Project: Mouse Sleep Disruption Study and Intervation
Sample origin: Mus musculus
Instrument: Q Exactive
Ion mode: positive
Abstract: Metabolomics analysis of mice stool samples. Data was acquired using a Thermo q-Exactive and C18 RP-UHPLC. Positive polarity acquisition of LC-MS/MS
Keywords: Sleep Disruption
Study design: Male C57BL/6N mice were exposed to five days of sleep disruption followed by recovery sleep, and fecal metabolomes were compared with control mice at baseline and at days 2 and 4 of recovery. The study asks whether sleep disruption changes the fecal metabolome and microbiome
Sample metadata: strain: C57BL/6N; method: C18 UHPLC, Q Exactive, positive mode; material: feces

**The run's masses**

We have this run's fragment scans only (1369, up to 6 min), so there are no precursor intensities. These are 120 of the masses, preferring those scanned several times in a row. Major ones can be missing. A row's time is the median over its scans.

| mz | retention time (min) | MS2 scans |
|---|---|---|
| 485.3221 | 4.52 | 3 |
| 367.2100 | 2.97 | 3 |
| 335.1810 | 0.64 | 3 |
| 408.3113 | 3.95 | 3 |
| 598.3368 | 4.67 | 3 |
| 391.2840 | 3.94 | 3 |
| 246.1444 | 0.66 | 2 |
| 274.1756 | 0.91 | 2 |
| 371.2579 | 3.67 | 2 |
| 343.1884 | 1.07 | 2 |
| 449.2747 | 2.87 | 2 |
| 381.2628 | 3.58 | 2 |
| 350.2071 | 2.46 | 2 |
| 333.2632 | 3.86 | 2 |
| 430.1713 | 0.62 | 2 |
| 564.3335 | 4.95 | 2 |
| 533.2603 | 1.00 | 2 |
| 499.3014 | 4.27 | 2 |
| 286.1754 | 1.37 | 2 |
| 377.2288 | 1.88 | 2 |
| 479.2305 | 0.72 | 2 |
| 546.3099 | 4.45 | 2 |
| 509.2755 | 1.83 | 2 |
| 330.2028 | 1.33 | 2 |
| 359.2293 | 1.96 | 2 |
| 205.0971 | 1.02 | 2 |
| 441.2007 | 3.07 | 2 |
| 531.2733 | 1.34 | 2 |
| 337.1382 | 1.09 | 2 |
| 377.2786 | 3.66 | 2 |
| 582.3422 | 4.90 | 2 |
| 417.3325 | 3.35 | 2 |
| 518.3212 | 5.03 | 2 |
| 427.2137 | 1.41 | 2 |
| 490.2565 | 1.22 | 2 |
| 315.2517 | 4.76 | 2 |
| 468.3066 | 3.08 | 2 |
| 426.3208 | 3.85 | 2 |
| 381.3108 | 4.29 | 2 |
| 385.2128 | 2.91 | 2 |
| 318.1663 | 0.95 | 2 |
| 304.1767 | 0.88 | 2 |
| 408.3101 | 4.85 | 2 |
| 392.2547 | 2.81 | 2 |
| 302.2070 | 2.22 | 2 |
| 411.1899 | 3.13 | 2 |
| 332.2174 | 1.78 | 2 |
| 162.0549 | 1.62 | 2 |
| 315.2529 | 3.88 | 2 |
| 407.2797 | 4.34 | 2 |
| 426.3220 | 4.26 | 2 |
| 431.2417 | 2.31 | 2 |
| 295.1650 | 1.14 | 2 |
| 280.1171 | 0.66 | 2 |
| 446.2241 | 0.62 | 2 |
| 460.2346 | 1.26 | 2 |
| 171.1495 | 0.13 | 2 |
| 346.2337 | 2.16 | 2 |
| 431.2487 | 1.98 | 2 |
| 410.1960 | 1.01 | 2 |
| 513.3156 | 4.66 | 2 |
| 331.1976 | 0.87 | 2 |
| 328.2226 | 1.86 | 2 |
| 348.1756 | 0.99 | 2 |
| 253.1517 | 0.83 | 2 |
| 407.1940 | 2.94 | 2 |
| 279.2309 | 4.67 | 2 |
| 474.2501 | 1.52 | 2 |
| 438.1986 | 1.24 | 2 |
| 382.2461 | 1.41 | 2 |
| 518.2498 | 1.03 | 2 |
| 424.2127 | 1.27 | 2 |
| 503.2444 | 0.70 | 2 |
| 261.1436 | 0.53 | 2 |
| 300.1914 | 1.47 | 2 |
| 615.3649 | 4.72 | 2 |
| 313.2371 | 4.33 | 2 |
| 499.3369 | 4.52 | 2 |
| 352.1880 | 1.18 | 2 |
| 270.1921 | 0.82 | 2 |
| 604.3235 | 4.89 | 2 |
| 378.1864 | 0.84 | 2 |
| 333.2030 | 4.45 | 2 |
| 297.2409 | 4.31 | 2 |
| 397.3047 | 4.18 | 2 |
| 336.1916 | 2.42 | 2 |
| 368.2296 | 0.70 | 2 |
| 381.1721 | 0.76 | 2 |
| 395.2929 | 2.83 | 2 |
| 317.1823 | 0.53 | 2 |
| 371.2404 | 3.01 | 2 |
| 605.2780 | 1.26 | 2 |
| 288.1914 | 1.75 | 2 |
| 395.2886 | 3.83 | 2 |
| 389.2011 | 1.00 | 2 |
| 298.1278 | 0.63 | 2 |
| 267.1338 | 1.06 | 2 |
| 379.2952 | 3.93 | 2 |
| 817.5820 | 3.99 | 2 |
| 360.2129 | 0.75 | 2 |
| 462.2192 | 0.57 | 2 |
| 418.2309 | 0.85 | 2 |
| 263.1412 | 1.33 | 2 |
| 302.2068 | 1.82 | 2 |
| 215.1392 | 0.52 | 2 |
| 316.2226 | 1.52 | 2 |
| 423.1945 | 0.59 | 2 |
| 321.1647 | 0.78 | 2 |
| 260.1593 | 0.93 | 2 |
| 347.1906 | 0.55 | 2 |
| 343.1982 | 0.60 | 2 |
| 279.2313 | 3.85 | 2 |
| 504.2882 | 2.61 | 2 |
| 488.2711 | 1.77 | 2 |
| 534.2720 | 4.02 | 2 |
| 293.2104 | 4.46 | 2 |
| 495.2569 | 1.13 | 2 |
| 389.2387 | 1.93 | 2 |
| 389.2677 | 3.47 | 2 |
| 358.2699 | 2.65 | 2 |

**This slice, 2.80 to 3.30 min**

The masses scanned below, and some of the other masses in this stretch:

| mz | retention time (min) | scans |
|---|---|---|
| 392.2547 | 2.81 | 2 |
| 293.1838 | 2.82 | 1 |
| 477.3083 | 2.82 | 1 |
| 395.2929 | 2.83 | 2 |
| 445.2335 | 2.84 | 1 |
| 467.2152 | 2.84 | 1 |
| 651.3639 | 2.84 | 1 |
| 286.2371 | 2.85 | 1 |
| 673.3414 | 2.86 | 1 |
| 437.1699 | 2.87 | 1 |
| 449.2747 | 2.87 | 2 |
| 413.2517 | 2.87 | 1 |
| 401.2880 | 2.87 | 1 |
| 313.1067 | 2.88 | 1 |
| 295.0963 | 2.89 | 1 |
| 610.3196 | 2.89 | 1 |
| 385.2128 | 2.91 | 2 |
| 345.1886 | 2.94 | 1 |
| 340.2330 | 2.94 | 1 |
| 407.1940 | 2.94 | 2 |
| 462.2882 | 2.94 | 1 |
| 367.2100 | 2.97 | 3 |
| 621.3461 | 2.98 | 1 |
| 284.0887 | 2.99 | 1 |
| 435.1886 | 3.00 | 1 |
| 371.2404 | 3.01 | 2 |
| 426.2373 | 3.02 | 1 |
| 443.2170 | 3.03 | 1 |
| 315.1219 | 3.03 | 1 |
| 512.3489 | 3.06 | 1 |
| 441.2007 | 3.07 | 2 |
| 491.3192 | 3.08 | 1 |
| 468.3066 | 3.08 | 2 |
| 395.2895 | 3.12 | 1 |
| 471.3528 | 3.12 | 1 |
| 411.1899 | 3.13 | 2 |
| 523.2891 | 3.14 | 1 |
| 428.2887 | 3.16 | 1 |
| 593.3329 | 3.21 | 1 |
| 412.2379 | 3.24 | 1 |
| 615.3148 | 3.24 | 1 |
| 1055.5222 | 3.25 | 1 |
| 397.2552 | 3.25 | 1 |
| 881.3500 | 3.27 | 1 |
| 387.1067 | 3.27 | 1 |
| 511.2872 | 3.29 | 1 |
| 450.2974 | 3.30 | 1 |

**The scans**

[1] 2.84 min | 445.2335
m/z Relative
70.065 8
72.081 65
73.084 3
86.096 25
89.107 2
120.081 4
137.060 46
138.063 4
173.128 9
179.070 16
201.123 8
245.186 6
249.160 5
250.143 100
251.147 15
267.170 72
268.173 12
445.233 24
Assigned product ions: 267.170 C14H23N2O3+, 250.143 C14H20NO3+, 137.060 C8H9O2+, 72.081 C4H10N+. [M+H]+ of C24H32N2O6; best candidate, uncertain: JBIR-94, COc1cc(CCC(=O)NCCCCNC(=O)CCc2ccc(O)c(OC)c2)ccc1O. Class: Phenols.
Candidates for C24H32N2O6 [M+H]+, with the chance of each: JBIR-94, COc1cc(CCC(=O)NCCCCNC(=O)CCc2ccc(O)c(OC)c2)ccc1O: 0.68; other: 0.32

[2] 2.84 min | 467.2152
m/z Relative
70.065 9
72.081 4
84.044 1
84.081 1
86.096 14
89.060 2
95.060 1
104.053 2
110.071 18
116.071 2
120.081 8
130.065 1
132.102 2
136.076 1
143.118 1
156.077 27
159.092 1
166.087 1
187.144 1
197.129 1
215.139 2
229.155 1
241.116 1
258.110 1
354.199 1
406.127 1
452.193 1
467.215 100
Comes out with scan 1, and the two masses fit one molecule, C24H32N2O6, as [M+H]+ there and [M+Na]+ here. The ion is then C24H32N2NaO6+.

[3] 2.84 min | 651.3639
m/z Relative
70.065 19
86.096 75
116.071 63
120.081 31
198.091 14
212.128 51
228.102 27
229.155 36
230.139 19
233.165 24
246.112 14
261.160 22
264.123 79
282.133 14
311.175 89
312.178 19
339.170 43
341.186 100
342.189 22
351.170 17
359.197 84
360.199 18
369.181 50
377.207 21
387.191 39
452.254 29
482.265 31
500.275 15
Assigned ions: 341.186 C20H25N2O3+, 311.175 C19H23N2O2+. Ion formula probably C32H51N4O10+.

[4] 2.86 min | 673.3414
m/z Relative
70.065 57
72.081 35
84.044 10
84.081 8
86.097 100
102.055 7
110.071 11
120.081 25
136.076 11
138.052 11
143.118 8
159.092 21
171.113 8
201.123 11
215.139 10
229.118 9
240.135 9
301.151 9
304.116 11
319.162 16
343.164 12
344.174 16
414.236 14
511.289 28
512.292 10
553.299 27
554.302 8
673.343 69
Neutral losses: C6H10O5 to 511.289. Assigned product ions: 159.092 C10H11N2+, 86.097 C5H12N+, 72.081 C4H10N+, 70.065 C4H8N+. Ion formula probably C32H50N4NaO10+.

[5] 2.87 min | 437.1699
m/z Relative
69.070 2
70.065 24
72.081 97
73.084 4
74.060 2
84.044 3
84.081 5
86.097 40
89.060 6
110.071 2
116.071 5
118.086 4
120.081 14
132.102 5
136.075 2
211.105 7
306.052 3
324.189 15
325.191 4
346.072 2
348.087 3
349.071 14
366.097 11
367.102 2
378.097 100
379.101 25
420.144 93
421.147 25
Neutral losses: NH3 to 420.144, C3H9N to 378.097. Assigned ions: 420.144 C24H22NO6+, 378.097 C21H16NO6+, 86.097 C5H12N+, 72.081 C4H10N+. Ion formula probably C24H25N2O6+.

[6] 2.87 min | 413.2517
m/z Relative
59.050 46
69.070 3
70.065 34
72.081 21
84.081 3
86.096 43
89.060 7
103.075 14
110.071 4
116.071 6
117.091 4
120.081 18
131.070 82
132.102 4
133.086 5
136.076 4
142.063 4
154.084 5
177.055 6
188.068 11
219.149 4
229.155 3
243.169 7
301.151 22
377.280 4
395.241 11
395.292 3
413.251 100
Neutral losses: H2O to 395.241. Low-mass fragments fit 89.060 C4H9O2+, 86.096 C5H12N+, 72.081 C4H10N+, 70.065 C4H8N+, 59.050 C3H7O+. Often a marker: 86.096 (leucine or isoleucine immonium), 70.065 (proline immonium); isomers are possible.

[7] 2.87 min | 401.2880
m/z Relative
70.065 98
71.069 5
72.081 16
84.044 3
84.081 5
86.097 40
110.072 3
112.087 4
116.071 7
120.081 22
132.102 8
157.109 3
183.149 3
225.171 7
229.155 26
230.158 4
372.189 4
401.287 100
Low-mass fragments fit 116.071 C5H10NO2+, 86.097 C5H12N+, 84.081 C5H10N+, 72.081 C4H10N+, 70.065 C4H8N+. Often a marker: 86.097 (leucine or isoleucine immonium), 70.065 (proline immonium); isomers are possible. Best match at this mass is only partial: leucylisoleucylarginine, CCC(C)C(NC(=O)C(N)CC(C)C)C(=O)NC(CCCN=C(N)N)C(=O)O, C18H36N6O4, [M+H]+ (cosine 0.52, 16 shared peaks).

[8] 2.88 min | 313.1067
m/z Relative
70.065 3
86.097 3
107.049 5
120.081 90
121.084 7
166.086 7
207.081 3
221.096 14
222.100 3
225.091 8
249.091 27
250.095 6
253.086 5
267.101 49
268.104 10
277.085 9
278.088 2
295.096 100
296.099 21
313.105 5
Neutral losses: H2O to 295.096, CH2O2 to 267.101, CH2O2 + H2O to 249.091.

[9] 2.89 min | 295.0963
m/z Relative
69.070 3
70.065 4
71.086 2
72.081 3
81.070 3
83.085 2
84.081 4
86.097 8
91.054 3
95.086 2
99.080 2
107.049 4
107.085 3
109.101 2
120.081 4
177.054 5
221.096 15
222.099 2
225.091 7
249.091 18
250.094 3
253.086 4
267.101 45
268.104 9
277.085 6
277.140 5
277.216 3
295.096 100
Neutral losses: H2O to 277.085, CO to 267.101, CH2O2 to 249.091, C2H2O3 to 221.096. Low-mass fragments fit 107.085 C8H11+, 86.097 C5H12N+, 84.081 C5H10N+, 72.081 C4H10N+, 70.065 C4H8N+. Often a marker: 86.097 (leucine or isoleucine immonium); isomers are possible.

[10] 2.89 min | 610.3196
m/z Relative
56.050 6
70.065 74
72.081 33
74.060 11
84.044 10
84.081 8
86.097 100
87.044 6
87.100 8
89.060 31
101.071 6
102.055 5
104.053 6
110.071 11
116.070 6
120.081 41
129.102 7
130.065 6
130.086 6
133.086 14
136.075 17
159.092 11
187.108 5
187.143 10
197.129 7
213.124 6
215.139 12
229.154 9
Ion formula probably C30H45N5NaO7+. Another ion of the same compound would help confirm this.

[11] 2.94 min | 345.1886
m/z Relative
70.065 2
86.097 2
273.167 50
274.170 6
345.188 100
C15H30NaO7+; most likely C15H30O7 as [M+Na]+. No structure assigned. This scan alone may not settle the call.
Candidates for C15H30O7 [M+Na]+, with the chance of each: CCCCOCCOCCOCCOCCOCCC(=O)O: 0.39; CC(O)COC(C)COC(C)COC(C)COCCC(=O)O: 0.07; other: 0.54

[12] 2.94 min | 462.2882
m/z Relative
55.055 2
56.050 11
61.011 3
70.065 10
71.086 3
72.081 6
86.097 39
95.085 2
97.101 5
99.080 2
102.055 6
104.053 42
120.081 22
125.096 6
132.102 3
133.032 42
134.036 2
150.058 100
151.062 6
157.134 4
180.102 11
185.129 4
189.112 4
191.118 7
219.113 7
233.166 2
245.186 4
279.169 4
Ion formula probably C23H44NO6S+. This scan alone may not settle the call.

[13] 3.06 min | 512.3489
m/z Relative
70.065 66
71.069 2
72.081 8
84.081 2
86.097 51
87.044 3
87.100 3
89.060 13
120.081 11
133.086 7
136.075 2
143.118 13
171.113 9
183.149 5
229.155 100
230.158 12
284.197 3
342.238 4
Low-mass fragments fit 89.060 C4H9O2+, 86.097 C5H12N+, 72.081 C4H10N+, 70.065 C4H8N+. Often a marker: 86.097 (leucine or isoleucine immonium), 70.065 (proline immonium); isomers are possible.

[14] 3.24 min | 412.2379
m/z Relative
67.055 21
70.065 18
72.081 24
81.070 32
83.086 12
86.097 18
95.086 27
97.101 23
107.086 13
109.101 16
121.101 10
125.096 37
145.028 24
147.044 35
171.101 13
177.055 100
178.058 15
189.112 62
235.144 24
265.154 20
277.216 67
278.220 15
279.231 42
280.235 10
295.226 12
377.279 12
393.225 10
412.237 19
Low-mass fragments fit 97.101 C7H13+, 95.086 C7H11+, 81.070 C6H9+, 72.081 C4H10N+, 67.055 C5H7+.

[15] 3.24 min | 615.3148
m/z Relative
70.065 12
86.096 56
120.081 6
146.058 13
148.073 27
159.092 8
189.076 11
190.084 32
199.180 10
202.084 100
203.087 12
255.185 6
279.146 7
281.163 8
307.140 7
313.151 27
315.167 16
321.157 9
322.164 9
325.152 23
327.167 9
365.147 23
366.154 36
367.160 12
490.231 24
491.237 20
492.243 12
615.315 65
[M+Na]+ of C33H44N4O6; best candidate, uncertain: Urobilinogen, CCC1=C(C)C(Cc2[nH]c(Cc3[nH]c(CC4NC(=O)C(C)=C4CC)c(C)c3CCC(=O)O)c(CCC(=O)O)c2C)NC1=O. Class: Tetrapyrroles and derivatives.
Candidates for C33H44N4O6 [M+Na]+, with the chance of each: Urobilinogen, CCC1=C(C)C(Cc2[nH]c(Cc3[nH]c(CC4NC(=O)C(C)=C4CC)c(C)c3CCC(=O)O)c(CCC(=O)O)c2C)NC1=O: 0.63; CCC1=C(C)C(Cc2[nH]c(Cc3[nH]c(CC4NC(=O)C(CC)=C4C)c(C)c3CCC(=O)O)c(CCC(=O)O)c2C)NC1=O: 0.04; other: 0.33

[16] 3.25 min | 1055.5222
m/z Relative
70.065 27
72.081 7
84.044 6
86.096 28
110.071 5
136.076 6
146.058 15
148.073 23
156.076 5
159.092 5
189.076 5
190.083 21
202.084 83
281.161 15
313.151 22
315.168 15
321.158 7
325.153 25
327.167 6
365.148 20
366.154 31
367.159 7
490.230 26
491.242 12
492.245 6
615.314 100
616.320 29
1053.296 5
Low-mass fragments fit 156.076 C6H10N3O2+, 86.096 C5H12N+, 84.044 C4H6NO+, 72.081 C4H10N+, 70.065 C4H8N+. Often a marker: 86.096 (leucine or isoleucine immonium), 70.065 (proline immonium); isomers are possible.

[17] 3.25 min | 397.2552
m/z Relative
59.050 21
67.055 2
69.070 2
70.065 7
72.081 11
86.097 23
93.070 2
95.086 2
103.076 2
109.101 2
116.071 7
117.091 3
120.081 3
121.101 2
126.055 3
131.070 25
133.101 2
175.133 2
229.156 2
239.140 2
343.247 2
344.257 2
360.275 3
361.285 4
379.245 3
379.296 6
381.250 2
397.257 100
Neutral losses: H2O to 379.245. Low-mass fragments fit 116.071 C5H10NO2+, 86.097 C5H12N+, 72.081 C4H10N+, 70.065 C4H8N+, 59.050 C3H7O+. Often a marker: 86.097 (leucine or isoleucine immonium), 70.065 (proline immonium); isomers are possible.

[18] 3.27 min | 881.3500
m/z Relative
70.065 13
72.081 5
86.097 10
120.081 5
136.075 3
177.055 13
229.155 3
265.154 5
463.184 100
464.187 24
Low-mass fragments fit 86.097 C5H12N+, 70.065 C4H8N+.

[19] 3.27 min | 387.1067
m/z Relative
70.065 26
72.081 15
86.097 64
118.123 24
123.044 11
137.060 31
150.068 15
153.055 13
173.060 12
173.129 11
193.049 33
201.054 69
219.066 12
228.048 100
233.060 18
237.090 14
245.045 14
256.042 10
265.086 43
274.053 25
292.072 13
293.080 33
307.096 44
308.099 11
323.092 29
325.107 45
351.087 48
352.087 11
Neutral losses: 2 H2O to 351.087, CH2O2 + H2O to 323.092. Low-mass fragments fit 118.123 C6H16NO+, 86.097 C5H12N+, 72.081 C4H10N+, 70.065 C4H8N+. Often a marker: 86.097 (leucine or isoleucine immonium), 70.065 (proline immonium); isomers are possible.

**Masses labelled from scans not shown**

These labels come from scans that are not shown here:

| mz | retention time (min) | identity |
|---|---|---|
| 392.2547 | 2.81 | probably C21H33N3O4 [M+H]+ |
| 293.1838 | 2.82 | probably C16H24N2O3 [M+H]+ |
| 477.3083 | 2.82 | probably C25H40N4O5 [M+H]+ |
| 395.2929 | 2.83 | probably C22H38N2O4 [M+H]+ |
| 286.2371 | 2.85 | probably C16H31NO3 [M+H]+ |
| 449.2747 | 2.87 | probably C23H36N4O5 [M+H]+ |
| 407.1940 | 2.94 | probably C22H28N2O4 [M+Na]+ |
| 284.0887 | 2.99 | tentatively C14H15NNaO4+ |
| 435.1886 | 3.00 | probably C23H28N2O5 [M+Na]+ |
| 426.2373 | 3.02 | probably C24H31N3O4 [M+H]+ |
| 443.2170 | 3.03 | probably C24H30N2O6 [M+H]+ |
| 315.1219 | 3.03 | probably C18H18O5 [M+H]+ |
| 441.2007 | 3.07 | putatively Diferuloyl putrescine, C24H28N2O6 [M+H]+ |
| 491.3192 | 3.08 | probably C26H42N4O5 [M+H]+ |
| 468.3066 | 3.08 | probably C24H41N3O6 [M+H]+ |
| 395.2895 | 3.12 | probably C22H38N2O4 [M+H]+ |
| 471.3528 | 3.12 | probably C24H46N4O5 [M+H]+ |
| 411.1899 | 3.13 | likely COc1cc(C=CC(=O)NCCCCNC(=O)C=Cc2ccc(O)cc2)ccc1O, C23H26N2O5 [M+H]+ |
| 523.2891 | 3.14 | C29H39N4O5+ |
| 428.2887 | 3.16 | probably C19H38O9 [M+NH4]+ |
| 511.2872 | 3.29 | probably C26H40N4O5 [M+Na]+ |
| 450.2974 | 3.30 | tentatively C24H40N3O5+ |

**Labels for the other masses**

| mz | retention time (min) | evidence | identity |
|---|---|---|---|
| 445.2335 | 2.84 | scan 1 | tentatively JBIR-94, C24H32N2O6 [M+H]+ |
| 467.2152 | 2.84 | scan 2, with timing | probably [M+Na]+ of the molecule that gives 445.2335 (tentatively JBIR-94) |
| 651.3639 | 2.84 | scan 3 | tentatively C32H51N4O10+ |
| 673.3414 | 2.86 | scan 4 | tentatively C32H50N4NaO10+ |
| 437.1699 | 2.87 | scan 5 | tentatively C24H25N2O6+ |
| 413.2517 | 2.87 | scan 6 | unknown |
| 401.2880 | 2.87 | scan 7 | unknown |
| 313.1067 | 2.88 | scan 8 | unknown |
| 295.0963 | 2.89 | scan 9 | unknown |
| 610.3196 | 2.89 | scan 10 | tentatively C30H45N5NaO7+ |
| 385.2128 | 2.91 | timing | probably [M+H]+ of the molecule that gives 407.1940 (C22H28N2O4) |
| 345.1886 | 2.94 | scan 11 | probably C15H30O7 [M+Na]+ |
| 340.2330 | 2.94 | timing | probably [M+NH4]+ of the molecule that gives 345.1886 (C15H30O7) |
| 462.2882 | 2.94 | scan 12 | tentatively C23H44NO6S+ |
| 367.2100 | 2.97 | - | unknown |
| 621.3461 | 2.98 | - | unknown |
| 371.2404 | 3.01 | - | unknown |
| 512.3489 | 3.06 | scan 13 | unknown |
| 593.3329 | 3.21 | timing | probably [M+H]+ of the molecule that gives 615.3148 (tentatively Urobilinogen) |
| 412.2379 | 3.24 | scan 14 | unknown |
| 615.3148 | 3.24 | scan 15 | tentatively Urobilinogen, C33H44N4O6 [M+Na]+ |
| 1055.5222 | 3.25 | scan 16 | unknown |
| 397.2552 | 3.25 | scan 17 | unknown |
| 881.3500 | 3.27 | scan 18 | unknown |
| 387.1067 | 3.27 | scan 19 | unknown |

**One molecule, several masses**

- At 2.84 min, 2 masses probably come from one molecule, tentatively JBIR-94 (C24H32N2O6): 445.2335 [M+H]+ and 467.2152 [M+Na]+.
- At 2.94 min, 2 masses probably come from one molecule, C15H30O7: 345.1886 [M+Na]+ and 340.2330 [M+NH4]+.
- At 2.94 min, 2 masses probably come from one molecule, C22H28N2O4: 407.1940 [M+Na]+ and 385.2128 [M+H]+.
- At 3.24 min, 2 masses probably come from one molecule, tentatively Urobilinogen (C33H44N4O6): 615.3148 [M+Na]+ and 593.3329 [M+H]+.